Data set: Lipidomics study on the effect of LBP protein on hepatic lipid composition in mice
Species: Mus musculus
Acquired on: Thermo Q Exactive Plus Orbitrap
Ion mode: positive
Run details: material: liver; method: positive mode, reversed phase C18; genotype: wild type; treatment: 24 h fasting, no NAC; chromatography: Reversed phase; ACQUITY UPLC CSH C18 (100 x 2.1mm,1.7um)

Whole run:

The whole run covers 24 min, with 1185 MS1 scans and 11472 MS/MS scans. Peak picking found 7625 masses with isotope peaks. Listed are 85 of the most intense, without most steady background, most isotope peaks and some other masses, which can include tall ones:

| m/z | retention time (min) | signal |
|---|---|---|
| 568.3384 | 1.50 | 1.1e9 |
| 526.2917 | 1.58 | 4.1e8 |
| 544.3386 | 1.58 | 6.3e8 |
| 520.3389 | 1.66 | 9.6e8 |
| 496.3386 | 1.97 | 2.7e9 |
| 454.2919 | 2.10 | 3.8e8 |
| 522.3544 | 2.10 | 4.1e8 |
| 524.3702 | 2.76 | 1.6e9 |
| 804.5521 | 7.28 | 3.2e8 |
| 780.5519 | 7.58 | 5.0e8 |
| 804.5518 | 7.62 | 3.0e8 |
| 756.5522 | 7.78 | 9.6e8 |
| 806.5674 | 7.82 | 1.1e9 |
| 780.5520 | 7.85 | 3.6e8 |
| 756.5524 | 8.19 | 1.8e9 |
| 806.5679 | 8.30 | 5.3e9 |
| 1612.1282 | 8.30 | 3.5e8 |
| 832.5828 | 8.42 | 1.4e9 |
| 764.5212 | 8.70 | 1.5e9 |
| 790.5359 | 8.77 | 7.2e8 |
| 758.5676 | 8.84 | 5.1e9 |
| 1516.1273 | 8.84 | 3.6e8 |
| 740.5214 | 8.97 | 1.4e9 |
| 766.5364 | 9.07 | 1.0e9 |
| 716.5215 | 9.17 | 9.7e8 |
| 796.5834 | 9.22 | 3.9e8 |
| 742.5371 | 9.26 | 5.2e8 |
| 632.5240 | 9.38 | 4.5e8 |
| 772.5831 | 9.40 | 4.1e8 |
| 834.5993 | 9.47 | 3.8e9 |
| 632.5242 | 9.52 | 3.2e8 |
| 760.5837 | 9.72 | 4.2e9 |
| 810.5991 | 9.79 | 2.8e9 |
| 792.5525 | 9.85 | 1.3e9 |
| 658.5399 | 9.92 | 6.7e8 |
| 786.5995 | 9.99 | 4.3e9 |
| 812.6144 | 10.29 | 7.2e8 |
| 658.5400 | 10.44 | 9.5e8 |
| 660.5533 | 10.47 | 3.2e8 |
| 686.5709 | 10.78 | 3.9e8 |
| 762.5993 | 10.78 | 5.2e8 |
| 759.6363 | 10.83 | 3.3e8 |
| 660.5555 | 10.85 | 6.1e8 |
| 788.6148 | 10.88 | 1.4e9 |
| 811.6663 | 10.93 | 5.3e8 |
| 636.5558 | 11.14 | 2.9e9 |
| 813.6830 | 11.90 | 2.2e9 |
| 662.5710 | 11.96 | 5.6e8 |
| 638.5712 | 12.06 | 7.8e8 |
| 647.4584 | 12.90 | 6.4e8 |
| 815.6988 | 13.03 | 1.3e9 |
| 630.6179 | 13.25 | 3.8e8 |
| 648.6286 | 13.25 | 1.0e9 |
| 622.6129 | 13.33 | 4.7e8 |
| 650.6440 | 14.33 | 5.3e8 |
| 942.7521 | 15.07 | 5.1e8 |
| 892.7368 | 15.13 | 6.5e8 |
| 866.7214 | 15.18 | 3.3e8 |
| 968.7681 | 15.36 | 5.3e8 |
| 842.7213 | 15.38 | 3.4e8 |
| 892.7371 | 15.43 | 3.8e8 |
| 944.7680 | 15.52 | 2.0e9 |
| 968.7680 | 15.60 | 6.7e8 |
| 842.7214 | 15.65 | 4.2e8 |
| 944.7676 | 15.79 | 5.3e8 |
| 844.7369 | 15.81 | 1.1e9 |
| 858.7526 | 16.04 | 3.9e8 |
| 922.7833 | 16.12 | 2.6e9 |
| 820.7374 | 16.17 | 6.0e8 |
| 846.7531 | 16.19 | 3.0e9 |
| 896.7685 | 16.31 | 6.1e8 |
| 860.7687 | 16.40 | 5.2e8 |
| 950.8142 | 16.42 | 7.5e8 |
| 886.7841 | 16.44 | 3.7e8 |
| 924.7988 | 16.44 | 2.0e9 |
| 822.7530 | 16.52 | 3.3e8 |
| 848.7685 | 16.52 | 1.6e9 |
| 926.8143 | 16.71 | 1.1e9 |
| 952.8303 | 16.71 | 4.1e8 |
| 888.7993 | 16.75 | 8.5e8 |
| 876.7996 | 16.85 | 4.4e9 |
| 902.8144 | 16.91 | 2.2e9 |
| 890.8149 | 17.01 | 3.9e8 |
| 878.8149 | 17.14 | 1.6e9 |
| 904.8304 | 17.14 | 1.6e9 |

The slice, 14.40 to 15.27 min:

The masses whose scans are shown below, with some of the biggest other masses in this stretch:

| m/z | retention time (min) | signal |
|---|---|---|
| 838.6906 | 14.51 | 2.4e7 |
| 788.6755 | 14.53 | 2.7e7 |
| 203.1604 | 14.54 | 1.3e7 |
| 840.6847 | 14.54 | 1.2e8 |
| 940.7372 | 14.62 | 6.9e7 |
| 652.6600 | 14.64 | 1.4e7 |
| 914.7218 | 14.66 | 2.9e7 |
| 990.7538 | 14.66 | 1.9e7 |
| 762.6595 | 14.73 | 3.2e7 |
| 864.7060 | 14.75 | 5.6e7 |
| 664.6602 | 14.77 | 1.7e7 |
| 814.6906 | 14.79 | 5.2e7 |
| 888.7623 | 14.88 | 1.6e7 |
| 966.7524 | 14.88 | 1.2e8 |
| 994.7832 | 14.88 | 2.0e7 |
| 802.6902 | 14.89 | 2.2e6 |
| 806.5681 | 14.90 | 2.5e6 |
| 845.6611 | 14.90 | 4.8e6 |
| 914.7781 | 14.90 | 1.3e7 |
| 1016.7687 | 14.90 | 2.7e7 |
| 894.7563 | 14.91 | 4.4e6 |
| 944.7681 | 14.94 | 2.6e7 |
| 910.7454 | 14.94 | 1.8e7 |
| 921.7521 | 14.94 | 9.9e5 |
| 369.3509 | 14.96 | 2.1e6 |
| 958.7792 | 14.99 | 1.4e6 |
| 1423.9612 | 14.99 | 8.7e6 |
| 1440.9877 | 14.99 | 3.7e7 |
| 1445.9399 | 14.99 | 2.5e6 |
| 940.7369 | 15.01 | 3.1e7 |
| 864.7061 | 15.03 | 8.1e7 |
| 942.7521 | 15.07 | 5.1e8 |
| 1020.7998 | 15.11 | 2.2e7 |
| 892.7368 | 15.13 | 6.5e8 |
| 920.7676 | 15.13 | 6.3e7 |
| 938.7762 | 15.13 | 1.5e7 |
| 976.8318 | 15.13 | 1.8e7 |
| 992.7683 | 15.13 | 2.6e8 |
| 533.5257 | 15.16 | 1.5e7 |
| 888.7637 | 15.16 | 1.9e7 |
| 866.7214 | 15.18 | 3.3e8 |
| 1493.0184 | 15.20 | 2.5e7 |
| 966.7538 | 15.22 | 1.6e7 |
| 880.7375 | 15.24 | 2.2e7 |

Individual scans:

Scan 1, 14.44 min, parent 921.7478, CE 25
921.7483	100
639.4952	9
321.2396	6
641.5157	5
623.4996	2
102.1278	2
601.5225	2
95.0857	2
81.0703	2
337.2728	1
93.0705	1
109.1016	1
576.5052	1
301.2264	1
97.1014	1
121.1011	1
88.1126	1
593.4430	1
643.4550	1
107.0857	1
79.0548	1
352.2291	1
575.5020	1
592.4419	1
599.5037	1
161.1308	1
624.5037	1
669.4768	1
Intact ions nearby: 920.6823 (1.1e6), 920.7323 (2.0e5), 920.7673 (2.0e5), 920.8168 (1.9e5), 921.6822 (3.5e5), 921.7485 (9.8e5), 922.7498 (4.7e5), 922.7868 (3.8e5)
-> Tentative composition C57H102NaO7+.
Peak formulas, by exact mass:
79.0548: C6H7+
81.0703: C6H9+
93.0705: C7H9+
95.0857: C7H11+
97.1014: C7H13+
107.0857: C8H11+
109.1016: C8H13+
121.1011: C9H13+
321.2396: C18H34NaO3+
337.2728: C19H38NaO3+
593.4430: C35H61O7+
601.5225: C39H69O4+
623.4996: C39H68NaO4+
639.4952: C39H68NaO5+
643.4550: C37H64NaO7+
921.7483: C57H102NaO7+ (precursor)

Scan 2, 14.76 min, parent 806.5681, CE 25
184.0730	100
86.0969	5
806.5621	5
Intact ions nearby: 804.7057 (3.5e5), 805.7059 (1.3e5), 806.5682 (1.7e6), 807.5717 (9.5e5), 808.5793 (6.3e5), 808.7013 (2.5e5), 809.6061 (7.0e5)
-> Lipid PC 38:6 (C46H80NO8P, [M+H]+); chains and positions are not fixed. Estimated probability 0.97.
Peak formulas, by exact mass:
86.0969: C5H12N+
184.0730: C5H15NO4P+
806.5621: C46H81NO8P+ (precursor)

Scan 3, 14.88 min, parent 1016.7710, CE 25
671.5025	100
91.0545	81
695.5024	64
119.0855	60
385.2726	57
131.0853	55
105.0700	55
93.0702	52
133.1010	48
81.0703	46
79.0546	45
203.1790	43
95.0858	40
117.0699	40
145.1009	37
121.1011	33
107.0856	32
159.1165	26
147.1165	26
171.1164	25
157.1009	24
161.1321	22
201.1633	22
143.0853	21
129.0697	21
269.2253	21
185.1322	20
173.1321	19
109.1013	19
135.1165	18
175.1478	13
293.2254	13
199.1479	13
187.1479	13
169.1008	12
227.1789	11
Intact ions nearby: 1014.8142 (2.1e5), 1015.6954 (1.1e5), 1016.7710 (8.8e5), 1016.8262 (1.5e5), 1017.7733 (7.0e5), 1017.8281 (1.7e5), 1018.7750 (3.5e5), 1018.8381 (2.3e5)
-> C67H102NO6+; most likely C67H98O6 as [M+NH4]+. No structure assigned. Estimated probability 0.98. Class: Glycerolipids.
Peak formulas, by exact mass:
79.0546: C6H7+
81.0703: C6H9+
91.0545: C7H7+
93.0702: C7H9+
95.0858: C7H11+
105.0700: C8H9+
107.0856: C8H11+
109.1013: C8H13+
117.0699: C9H9+
119.0855: C9H11+
121.1011: C9H13+
129.0697: C10H9+
131.0853: C10H11+
133.1010: C10H13+
135.1165: C10H15+
143.0853: C11H11+
145.1009: C11H13+
147.1165: C11H15+
157.1009: C12H13+
159.1165: C12H15+
161.1321: C12H17+
169.1008: C13H13+
171.1164: C13H15+
173.1321: C13H17+
175.1478: C13H19+
185.1322: C14H17+
187.1479: C14H19+
199.1479: C15H19+
201.1633: C15H21+
203.1790: C15H23+
227.1789: C17H23+
671.5025: C45H67O4+
695.5024: C47H67O4+

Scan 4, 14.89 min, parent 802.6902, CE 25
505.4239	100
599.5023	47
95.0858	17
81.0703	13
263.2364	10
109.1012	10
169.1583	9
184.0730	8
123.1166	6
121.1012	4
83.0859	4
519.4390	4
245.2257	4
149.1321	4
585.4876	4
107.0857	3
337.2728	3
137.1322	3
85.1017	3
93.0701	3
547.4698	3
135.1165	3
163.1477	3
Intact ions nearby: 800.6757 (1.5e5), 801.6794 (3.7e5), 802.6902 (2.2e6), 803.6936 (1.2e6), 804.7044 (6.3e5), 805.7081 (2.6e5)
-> Lipid: TG 47:4 (C50H88O6, [M+NH4]+). Sum composition; the individual chains are not resolved.
Peak formulas, by exact mass:
81.0703: C6H9+
83.0859: C6H11+
95.0858: C7H11+
109.1012: C8H13+
121.1012: C9H13+
123.1166: C9H15+
169.1583: C11H21O+
263.2364: C18H31O+
505.4239: C32H57O4+
599.5023: C39H67O4+

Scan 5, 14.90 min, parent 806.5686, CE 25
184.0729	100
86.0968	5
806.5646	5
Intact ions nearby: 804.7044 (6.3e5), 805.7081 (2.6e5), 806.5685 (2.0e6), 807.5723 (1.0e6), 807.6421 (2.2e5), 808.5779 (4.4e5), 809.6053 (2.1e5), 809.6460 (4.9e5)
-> Lipid PC 38:6 (C46H80NO8P, [M+H]+); chains and positions are not fixed. Estimated probability 0.97.
Peak formulas, by exact mass:
86.0968: C5H12N+
184.0729: C5H15NO4P+
806.5646: C46H81NO8P+ (precursor)

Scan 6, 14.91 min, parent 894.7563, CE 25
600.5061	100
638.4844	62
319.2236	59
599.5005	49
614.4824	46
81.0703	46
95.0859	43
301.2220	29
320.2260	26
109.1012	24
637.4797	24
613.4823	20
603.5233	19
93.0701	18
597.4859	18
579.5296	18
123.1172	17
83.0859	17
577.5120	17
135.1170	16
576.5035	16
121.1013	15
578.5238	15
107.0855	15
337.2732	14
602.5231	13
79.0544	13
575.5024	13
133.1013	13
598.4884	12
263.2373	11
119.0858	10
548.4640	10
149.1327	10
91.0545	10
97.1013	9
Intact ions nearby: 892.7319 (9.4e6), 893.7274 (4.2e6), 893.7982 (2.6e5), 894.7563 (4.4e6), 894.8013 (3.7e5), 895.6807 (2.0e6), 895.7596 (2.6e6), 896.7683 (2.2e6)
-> Level 3: TG 54:7 | C57H96O6 | [M+NH4]+.
Peak formulas, by exact mass:
79.0544: C6H7+
81.0703: C6H9+
83.0859: C6H11+
91.0545: C7H7+
93.0701: C7H9+
95.0859: C7H11+
97.1013: C7H13+
107.0855: C8H11+
109.1012: C8H13+
119.0858: C9H11+
121.1013: C9H13+
123.1172: C9H15+
133.1013: C10H13+
135.1170: C10H15+
149.1327: C11H17+
263.2373: C18H31O+
337.2732: C21H37O3+
575.5024: C37H67O4+
603.5233: C38H69NO4+•
613.4823: C39H65O5+

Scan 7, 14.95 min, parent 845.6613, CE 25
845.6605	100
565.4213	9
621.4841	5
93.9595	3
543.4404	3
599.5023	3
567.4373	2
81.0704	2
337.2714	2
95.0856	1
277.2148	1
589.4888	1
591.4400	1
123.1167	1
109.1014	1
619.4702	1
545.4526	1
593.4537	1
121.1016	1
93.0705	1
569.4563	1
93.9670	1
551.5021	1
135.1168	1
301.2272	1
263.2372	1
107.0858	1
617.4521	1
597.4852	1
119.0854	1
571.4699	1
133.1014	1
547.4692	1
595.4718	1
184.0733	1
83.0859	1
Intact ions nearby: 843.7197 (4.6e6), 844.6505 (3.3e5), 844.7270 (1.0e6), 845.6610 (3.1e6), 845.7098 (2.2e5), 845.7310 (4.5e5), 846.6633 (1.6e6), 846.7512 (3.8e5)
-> Tentative composition C53H90NaO6+.
Peak formulas, by exact mass:
81.0704: C6H9+
83.0859: C6H11+
93.0705: C7H9+
95.0856: C7H11+
107.0858: C8H11+
109.1014: C8H13+
119.0854: C9H11+
121.1016: C9H13+
123.1167: C9H15+
133.1014: C10H13+
135.1168: C10H15+
263.2372: C18H31O+
277.2148: C16H30NaO2+
337.2714: C19H38NaO3+
545.4526: C33H62NaO4+
547.4692: C33H64NaO4+
565.4213: C35H58NaO4+
567.4373: C35H60NaO4+
571.4699: C35H64NaO4+
593.4537: C37H62NaO4+
597.4852: C37H66NaO4+
619.4702: C39H64NaO4+
621.4841: C39H66NaO4+
845.6605: C53H90NaO6+ (precursor)

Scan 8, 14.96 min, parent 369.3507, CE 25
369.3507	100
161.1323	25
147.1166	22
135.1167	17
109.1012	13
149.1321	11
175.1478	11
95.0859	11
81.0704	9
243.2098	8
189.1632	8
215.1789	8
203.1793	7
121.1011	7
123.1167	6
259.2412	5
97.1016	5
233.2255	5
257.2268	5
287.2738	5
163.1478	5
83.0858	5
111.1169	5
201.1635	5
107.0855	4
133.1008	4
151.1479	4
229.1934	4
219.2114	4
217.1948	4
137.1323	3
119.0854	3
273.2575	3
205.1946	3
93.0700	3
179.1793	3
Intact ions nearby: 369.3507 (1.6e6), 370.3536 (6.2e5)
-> Ion formula C27H45+; adduct and structure open. Estimated probability 1.00. Class: Steroids and steroid derivatives.
Peak formulas, by exact mass:
81.0704: C6H9+
83.0858: C6H11+
93.0700: C7H9+
95.0859: C7H11+
97.1016: C7H13+
107.0855: C8H11+
109.1012: C8H13+
111.1169: C8H15+
119.0854: C9H11+
121.1011: C9H13+
123.1167: C9H15+
133.1008: C10H13+
135.1167: C10H15+
137.1323: C10H17+
147.1166: C11H15+
149.1321: C11H17+
151.1479: C11H19+
161.1323: C12H17+
163.1478: C12H19+
175.1478: C13H19+
179.1793: C13H23+
189.1632: C14H21+
201.1635: C15H21+
203.1793: C15H23+
205.1946: C15H25+
215.1789: C16H23+
217.1948: C16H25+
219.2114: C16H27+
257.2268: C19H29+
273.2575: C20H33+
287.2738: C21H35+
369.3507: C27H45+ (precursor)

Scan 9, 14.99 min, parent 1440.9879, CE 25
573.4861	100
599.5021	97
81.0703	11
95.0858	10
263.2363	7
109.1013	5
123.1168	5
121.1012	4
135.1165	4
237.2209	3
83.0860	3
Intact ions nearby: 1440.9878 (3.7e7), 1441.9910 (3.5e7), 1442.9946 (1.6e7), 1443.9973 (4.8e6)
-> Tentative composition C79H144NO17P2+. Some main peaks are unassigned, so the spectrum may be mixed.

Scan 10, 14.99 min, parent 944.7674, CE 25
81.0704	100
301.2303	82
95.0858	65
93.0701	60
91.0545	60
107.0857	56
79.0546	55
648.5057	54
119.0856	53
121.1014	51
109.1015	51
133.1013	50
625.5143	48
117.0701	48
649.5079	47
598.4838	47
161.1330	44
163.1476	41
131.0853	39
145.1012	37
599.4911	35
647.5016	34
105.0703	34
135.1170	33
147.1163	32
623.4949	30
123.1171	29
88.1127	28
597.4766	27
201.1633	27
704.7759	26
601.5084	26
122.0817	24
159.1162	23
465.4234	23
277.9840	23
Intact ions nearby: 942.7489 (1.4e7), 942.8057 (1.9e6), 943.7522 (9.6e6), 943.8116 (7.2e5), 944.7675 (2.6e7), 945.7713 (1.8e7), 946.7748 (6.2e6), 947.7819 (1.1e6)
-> Ion formula C61H102NO6+; adduct and structure open. Estimated probability 0.98. Class: Glycerolipids.
Peak formulas, by exact mass:
79.0546: C6H7+
81.0704: C6H9+
91.0545: C7H7+
93.0701: C7H9+
95.0858: C7H11+
105.0703: C8H9+
107.0857: C8H11+
109.1015: C8H13+
117.0701: C9H9+
119.0856: C9H11+
121.1014: C9H13+
123.1171: C9H15+
131.0853: C10H11+
133.1013: C10H13+
135.1170: C10H15+
145.1012: C11H13+
147.1163: C11H15+
159.1162: C12H15+
161.1330: C12H17+
163.1476: C12H19+
201.1633: C15H21+
597.4766: C38H63NO4+•
598.4838: C38H64NO4+
599.4911: C38H65NO4+•
601.5084: C38H67NO4+•
623.4949: C40H65NO4+•
649.5079: C42H67NO4+•

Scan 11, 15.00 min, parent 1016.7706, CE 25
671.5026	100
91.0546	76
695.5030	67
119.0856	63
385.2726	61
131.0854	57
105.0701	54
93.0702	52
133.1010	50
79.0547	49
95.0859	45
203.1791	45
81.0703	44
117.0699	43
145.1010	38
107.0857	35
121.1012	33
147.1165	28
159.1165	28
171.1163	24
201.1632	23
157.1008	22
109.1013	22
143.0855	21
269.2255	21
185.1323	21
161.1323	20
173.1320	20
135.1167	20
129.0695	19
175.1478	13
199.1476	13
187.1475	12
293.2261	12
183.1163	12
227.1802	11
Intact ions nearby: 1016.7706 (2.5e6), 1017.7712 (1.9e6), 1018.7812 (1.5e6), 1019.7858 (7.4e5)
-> C67H102NO6+; most likely C67H98O6 as [M+NH4]+. No structure assigned. Estimated probability 0.98. Class: Glycerolipids.
Peak formulas, by exact mass:
79.0547: C6H7+
81.0703: C6H9+
91.0546: C7H7+
93.0702: C7H9+
95.0859: C7H11+
105.0701: C8H9+
107.0857: C8H11+
109.1013: C8H13+
117.0699: C9H9+
119.0856: C9H11+
121.1012: C9H13+
129.0695: C10H9+
131.0854: C10H11+
133.1010: C10H13+
135.1167: C10H15+
143.0855: C11H11+
145.1010: C11H13+
147.1165: C11H15+
157.1008: C12H13+
159.1165: C12H15+
161.1323: C12H17+
171.1163: C13H15+
173.1320: C13H17+
175.1478: C13H19+
183.1163: C14H15+
185.1323: C14H17+
187.1475: C14H19+
201.1632: C15H21+
203.1791: C15H23+
227.1802: C17H23+
293.2261: C22H29+
671.5026: C45H67O4+
695.5030: C47H67O4+

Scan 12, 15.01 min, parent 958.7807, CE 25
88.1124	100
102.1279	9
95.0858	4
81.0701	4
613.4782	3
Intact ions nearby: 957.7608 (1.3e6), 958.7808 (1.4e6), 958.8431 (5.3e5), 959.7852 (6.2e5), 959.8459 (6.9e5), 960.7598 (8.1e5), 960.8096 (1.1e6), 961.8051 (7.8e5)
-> Tentative composition C62H104NO6+. Estimated probability 0.64.
Peak formulas, by exact mass:
95.0858: C7H11+

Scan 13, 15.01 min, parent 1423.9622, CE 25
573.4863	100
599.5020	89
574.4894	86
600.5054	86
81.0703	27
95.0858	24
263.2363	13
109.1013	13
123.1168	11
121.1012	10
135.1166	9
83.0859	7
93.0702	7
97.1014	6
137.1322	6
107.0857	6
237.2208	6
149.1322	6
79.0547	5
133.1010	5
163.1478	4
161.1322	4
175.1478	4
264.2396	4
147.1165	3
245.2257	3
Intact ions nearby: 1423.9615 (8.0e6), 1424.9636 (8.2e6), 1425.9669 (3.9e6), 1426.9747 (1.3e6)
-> Appears at about the same time as scan 9, and the two masses fit one molecule, C79H140O17P2, as [M+NH4]+ there and [M+H]+ here. So this ion is probably C79H141O17P2+.

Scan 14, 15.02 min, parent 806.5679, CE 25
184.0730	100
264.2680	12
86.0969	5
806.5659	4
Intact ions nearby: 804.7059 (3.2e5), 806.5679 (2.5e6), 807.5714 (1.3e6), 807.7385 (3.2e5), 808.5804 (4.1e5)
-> Level 3: PC 38:6 | C46H80NO8P | [M+H]+. Only the total of carbons and double bonds is known.
Peak formulas, by exact mass:
86.0969: C5H12N+
184.0730: C5H15NO4P+
264.2680: C18H34N+
806.5659: C46H81NO8P+ (precursor)

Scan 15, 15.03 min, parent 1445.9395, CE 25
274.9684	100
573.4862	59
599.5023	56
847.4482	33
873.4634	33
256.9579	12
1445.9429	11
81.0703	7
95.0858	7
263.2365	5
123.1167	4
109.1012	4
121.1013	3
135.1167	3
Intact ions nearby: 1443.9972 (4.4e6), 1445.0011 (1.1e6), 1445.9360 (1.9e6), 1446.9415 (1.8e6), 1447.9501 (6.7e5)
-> Appears at about the same time as scan 9, and the two masses fit one molecule, C79H140O17P2, as [M+NH4]+ there and [M+Na]+ here. That would make the ion C79H140NaO17P2+.

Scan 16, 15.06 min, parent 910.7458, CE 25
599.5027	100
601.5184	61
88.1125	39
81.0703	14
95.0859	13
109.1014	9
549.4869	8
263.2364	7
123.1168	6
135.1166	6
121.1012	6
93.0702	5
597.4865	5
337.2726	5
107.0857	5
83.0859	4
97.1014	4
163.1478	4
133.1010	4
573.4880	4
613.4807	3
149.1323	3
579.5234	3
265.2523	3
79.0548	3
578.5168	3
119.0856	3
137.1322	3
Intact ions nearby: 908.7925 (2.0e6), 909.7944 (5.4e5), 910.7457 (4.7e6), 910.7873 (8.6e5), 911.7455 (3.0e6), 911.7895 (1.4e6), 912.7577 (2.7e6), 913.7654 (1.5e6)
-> Ion formula C55H101NNaO7+; adduct and structure open. Another ion of the same compound would help confirm this. Estimated probability 0.91.
Peak formulas, by exact mass:
81.0703: C6H9+
83.0859: C6H11+
88.1125: C5H14N+
93.0702: C7H9+
95.0859: C7H11+
107.0857: C8H11+
109.1014: C8H13+
121.1012: C9H13+
123.1168: C9H15+
135.1166: C10H15+
263.2364: C18H31O+
337.2726: C19H38NaO3+

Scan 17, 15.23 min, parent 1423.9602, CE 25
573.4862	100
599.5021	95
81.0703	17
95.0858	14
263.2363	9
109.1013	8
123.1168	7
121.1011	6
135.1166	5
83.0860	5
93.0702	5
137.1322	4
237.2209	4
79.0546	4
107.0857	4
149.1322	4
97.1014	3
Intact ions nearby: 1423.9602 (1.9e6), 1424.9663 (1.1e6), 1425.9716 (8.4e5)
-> This mass peaks at the same time as that of scan 15, and the two masses fit one molecule, C79H140O17P2, as [M+Na]+ there and [M+H]+ here. So this ion is probably C79H141O17P2+.

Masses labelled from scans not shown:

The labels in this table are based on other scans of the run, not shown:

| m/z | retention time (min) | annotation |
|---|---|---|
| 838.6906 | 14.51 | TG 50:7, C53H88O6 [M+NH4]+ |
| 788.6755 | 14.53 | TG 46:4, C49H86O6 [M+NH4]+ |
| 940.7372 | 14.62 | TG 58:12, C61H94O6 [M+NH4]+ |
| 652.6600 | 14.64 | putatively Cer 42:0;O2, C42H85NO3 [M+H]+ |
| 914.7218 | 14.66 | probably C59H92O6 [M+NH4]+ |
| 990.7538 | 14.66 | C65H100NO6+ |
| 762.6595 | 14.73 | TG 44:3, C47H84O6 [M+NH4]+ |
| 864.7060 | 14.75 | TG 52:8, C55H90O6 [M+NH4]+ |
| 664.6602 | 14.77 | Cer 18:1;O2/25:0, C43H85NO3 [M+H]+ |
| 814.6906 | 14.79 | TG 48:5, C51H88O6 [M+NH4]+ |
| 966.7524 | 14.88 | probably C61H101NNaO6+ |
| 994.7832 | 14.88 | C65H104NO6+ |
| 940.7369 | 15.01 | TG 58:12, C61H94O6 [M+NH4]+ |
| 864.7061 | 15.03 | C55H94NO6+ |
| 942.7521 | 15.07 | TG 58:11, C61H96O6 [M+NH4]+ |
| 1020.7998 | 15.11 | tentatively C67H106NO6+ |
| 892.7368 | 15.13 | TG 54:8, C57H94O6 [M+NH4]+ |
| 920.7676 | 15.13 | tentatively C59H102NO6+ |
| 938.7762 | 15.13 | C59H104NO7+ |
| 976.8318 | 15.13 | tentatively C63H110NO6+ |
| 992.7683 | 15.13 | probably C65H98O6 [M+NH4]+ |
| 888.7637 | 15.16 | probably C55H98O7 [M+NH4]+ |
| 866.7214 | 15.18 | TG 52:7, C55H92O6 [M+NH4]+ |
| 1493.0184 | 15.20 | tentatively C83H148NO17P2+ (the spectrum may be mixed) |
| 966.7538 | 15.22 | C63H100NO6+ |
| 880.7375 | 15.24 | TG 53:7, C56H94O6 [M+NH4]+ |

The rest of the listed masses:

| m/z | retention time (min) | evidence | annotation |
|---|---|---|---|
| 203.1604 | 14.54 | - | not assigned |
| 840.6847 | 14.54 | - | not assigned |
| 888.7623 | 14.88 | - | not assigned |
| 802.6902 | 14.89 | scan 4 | TG 47:4, C50H88O6 [M+NH4]+ |
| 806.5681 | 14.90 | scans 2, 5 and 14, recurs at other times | PC 38:6, C46H80NO8P [M+H]+ (perhaps background, or a peak's tail) |
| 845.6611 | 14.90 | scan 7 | tentatively C53H90NaO6+ |
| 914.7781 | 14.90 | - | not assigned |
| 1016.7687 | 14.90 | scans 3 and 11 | probably C67H98O6 [M+NH4]+ |
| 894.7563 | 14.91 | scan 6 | TG 54:7, C57H96O6 [M+NH4]+ |
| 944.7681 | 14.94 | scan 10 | C61H102NO6+ |
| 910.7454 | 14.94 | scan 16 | probably C55H101NNaO7+ |
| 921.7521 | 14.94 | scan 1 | tentatively C57H102NaO7+ |
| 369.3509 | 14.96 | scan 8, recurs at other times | C27H45+ (perhaps background, or a peak's tail) |
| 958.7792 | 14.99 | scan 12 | tentatively C62H104NO6+ |
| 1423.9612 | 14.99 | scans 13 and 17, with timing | probably [M+H]+ of the molecule that gives 1445.9399 (C79H140O17P2) |
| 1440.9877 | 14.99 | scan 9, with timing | probably [M+NH4]+ of the molecule that gives 1445.9399 (C79H140O17P2) |
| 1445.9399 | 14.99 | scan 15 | probably C79H140O17P2 [M+Na]+ (the spectrum may be mixed) |
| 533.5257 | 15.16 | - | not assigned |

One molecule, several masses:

- At 14.99 min, 3 masses probably come from one molecule, C79H140O17P2: 1445.9399 [M+Na]+, 1423.9612 [M+H]+ and 1440.9877 [M+NH4]+.